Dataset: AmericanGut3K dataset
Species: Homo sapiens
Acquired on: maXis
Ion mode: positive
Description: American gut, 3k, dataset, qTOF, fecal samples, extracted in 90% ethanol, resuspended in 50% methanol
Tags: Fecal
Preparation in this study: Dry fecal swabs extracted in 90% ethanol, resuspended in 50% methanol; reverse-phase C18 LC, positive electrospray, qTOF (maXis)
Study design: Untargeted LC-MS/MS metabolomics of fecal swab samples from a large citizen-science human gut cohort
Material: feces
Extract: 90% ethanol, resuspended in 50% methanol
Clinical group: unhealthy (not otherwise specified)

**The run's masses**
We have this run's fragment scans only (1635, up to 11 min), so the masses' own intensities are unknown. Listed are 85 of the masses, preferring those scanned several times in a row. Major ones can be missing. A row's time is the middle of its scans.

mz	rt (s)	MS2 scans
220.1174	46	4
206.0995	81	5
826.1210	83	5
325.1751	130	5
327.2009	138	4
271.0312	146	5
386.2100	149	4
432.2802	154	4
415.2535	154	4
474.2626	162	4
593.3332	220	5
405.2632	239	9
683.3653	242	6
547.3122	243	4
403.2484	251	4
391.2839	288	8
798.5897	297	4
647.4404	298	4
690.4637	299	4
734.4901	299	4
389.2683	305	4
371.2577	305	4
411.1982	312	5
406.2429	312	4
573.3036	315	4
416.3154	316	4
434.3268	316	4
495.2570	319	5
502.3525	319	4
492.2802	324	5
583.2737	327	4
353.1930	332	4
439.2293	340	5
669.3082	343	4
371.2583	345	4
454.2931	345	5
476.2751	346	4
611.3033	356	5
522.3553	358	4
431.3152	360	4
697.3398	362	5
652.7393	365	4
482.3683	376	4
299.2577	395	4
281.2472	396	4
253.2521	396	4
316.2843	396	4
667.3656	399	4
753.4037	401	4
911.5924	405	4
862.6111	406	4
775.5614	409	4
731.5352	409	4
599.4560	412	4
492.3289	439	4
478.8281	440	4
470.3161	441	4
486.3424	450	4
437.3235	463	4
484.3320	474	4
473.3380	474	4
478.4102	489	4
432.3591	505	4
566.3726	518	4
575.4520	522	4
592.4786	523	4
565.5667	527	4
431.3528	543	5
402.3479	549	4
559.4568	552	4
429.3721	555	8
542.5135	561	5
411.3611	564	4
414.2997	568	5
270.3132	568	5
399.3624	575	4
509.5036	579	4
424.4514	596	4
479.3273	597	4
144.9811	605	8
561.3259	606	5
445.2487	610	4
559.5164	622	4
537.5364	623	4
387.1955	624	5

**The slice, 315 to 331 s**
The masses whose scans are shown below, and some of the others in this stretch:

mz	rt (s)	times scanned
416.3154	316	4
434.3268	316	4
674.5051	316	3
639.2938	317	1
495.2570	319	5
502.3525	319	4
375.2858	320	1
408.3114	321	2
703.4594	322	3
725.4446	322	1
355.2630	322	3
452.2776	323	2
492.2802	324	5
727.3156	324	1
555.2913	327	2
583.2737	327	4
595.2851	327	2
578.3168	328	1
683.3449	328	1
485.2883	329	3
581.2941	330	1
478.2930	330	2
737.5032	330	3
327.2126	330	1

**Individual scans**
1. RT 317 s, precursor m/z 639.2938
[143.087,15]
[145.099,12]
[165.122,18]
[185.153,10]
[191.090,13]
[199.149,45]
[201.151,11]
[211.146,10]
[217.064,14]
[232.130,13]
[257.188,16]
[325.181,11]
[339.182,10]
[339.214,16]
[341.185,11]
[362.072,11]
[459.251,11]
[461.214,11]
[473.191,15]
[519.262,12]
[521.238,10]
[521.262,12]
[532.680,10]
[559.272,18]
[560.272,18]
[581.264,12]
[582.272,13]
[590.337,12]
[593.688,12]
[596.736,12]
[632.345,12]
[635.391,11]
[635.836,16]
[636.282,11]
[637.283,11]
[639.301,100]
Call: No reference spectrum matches. No confident formula. By mass alone: 165.122 C6H17N2O3+.

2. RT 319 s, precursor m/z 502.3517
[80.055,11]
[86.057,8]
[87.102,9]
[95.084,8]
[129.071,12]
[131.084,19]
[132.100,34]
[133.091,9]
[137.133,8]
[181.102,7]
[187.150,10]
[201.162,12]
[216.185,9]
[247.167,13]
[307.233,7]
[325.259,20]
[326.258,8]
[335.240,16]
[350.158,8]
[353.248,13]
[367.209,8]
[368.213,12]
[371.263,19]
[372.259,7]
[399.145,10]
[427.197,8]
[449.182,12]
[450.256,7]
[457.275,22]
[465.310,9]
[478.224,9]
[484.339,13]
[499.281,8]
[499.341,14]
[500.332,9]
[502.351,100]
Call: Tentative composition C30H48NO5+. A better scan would help confirm this.

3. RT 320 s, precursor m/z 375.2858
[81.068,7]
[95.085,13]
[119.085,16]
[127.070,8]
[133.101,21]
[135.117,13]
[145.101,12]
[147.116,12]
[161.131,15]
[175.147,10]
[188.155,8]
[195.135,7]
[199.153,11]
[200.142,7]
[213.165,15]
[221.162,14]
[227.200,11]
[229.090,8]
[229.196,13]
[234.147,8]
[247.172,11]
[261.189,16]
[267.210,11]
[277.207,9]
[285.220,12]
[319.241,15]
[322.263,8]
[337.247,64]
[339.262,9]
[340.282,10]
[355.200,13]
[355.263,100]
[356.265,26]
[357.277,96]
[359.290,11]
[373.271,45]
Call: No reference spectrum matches. No confident formula. By mass alone: 161.131 C12H17+, 147.116 C11H15+, 145.101 C11H13+, 135.117 C10H15+, 133.101 C10H13+, 119.085 C9H11+, 95.085 C7H11+.

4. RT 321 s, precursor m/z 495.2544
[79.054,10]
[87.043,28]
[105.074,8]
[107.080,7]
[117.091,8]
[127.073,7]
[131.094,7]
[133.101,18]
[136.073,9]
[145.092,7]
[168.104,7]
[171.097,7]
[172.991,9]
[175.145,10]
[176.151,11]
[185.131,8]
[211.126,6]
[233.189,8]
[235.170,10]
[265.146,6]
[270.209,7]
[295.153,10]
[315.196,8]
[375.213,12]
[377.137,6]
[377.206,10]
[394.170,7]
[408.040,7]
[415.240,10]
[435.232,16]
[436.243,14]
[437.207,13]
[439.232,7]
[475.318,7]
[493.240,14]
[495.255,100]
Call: Tentative composition C24H40NaO9+. A better scan would help confirm this.

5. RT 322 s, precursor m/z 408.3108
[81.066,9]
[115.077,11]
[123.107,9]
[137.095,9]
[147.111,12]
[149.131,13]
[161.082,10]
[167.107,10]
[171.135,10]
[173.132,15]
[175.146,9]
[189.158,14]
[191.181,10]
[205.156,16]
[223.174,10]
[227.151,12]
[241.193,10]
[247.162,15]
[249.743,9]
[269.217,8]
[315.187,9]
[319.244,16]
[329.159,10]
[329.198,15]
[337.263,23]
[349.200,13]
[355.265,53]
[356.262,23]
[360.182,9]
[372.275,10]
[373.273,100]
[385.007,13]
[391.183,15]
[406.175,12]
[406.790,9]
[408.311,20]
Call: The ion is C24H42NO4+.

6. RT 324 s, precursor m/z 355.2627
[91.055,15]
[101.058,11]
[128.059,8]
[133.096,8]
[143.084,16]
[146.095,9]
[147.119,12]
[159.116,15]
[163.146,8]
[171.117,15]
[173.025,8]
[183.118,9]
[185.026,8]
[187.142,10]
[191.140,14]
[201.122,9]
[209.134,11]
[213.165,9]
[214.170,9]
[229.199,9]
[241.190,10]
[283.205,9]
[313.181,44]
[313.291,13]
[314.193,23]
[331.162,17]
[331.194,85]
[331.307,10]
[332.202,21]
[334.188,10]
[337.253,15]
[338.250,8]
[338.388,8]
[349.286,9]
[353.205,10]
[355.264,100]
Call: Tentative composition C24H35O2+. Some main peaks are unassigned, so the spectrum may be mixed.

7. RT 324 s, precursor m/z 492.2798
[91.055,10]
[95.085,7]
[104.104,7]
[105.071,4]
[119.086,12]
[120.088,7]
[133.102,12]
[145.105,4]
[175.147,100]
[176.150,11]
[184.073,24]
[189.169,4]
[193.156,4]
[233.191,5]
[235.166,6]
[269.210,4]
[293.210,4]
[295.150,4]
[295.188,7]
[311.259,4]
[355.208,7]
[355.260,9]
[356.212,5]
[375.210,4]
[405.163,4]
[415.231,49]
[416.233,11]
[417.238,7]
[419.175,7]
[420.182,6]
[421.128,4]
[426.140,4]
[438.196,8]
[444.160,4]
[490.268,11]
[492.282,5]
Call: Ion C23H42NO10+, likely [M+NH4]+ of C23H38O10; structure open. A better scan would help confirm this. Estimated probability 0.87.
Peak formulas, by exact mass: 91.055: C7H7+ | 95.085: C7H11+ | 175.147: C13H19+ | 293.210: C18H29O3+ | 295.188: C17H27O4+ | 355.208: C19H31O6+ | 415.231: C21H35O8+ (loss of C2H7NO2) | 420.182: C18H30NO10+ (loss of C5H12) | 492.282: C23H42NO10+ precursor

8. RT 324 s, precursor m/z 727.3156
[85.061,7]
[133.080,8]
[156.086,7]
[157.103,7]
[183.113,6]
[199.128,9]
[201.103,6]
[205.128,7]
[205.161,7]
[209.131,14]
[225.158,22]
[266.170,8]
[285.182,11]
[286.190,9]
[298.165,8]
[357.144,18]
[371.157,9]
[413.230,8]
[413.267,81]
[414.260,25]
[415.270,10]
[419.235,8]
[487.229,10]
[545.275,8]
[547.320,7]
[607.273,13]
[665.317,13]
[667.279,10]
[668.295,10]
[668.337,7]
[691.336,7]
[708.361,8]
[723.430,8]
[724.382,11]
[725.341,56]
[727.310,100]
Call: Tentative composition C33H52NaO16+. This ion alone may not settle the call. Estimated probability 0.71.
Peak formulas, by exact mass: 209.131: C16H17+ | 414.260: C22H38O7+• | 487.229: C25H36NaO8+ | 547.320: C29H48NaO8+ | 668.295: C31H49NaO14+• | 727.310: C33H52NaO16+ precursor

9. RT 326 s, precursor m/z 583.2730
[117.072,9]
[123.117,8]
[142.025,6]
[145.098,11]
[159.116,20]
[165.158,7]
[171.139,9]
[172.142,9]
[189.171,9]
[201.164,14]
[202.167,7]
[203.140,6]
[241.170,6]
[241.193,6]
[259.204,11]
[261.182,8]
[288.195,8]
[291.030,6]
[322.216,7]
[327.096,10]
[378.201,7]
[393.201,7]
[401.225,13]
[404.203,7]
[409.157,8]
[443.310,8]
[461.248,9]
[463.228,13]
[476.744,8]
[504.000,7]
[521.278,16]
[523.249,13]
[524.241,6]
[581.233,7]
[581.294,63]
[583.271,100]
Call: Tentative composition C27H44NaO12+. A better scan would help confirm this.

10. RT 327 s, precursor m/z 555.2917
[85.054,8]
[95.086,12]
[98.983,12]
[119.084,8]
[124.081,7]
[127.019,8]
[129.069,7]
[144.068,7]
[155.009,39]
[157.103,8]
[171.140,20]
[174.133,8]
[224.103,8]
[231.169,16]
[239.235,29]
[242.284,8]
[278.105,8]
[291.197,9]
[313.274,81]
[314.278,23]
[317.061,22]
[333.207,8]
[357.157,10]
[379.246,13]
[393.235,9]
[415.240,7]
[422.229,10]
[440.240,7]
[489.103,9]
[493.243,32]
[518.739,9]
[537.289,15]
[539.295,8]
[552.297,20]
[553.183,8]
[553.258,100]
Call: Tentative composition C25H48O11P+. This ion alone may not settle the call.

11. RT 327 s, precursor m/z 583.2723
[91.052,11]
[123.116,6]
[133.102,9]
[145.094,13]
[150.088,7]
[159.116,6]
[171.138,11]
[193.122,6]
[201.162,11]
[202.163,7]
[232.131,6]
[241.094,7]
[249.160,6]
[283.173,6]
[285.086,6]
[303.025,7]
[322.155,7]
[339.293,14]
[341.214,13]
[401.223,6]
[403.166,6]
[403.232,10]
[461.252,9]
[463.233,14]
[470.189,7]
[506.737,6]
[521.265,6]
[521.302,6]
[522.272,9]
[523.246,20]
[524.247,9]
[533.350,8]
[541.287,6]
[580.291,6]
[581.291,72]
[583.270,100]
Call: Tentative composition C27H44NaO12+.

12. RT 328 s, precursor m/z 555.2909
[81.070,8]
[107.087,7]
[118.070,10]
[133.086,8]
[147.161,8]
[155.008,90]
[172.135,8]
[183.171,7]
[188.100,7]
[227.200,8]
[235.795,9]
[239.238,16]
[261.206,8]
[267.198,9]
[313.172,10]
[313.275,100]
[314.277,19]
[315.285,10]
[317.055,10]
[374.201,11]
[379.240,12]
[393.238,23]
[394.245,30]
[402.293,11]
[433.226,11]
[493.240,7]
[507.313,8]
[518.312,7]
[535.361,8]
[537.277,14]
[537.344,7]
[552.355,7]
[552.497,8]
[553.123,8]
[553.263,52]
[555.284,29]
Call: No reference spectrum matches. No confident formula. Neutral losses: H2O to 537.277, C6H10O5 to 393.238. By mass alone: 81.070 C6H9+.

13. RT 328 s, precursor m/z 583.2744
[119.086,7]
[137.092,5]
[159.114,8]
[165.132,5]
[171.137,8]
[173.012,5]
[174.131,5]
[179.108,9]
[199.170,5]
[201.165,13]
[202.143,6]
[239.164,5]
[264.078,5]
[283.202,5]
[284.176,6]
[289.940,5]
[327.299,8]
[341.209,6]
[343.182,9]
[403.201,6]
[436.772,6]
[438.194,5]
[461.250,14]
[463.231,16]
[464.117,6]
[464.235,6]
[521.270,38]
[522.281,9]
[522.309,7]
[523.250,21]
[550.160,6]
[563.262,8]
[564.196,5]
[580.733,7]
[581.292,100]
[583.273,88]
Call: Tentative composition C27H44NaO12+. A better scan would help confirm this.

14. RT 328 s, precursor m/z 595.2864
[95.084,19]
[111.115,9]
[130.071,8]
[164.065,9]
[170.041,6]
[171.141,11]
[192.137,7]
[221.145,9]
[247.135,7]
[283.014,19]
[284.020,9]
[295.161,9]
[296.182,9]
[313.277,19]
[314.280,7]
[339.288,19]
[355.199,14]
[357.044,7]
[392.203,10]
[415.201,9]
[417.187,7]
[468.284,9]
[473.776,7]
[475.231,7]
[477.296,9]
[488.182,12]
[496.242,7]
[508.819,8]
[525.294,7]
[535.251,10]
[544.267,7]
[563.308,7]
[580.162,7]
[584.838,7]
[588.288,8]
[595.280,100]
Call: Tentative composition C25H49NaO12P+. This ion alone may not settle the call.

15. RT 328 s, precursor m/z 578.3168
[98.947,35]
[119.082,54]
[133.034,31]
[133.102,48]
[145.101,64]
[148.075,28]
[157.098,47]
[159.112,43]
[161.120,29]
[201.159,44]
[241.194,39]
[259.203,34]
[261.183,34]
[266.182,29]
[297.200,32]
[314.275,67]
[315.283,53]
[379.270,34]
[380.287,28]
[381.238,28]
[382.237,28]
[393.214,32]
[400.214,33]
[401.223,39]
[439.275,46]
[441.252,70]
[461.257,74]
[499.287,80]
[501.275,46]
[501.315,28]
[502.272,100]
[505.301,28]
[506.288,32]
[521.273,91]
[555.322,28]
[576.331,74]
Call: Tentative composition C27H48NO12+. A better scan would help confirm this.

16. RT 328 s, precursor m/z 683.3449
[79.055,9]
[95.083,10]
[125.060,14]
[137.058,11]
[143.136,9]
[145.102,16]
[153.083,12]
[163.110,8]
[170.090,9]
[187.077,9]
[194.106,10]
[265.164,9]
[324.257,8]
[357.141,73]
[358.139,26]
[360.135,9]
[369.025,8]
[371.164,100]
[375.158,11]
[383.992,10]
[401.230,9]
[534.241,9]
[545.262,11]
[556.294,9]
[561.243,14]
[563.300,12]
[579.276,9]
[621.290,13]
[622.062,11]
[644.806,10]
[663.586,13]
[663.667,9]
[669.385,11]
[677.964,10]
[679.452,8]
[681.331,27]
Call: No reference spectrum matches. No confident formula. By mass alone: 125.060 C7H9O2+, 79.055 C6H7+.

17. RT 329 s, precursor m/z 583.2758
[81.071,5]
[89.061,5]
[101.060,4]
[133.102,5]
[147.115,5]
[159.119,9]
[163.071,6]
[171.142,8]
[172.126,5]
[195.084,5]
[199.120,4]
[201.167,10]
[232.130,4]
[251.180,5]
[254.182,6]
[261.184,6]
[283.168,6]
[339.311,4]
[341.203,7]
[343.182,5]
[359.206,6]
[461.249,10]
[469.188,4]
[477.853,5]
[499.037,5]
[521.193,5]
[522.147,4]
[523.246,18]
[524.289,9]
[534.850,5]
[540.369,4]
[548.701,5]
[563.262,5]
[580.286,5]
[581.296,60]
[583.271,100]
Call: Tentative composition C27H44NaO12+. A better scan would help confirm this.

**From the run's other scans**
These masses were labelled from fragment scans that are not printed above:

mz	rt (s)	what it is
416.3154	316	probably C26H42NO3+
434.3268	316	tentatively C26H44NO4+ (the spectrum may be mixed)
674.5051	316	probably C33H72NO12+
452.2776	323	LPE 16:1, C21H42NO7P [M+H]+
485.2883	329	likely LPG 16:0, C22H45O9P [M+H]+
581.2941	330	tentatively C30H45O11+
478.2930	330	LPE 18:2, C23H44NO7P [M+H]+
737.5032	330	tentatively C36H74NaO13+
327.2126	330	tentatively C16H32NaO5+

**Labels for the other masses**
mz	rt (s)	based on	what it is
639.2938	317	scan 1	no label
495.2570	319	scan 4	tentatively C24H40NaO9+
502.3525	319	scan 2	tentatively C30H48NO5+
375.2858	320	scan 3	no label
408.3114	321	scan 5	probably C24H42NO4+
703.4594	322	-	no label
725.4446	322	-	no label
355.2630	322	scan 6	tentatively C24H35O2+ (the spectrum may be mixed)
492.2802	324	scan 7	probably C23H38O10 [M+NH4]+
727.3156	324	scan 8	tentatively C33H52NaO16+
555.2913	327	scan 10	tentatively C25H48O11P+
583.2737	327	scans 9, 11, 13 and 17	tentatively C27H44NaO12+
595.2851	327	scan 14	tentatively C25H49NaO12P+
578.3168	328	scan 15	tentatively C27H48NO12+
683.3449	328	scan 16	no label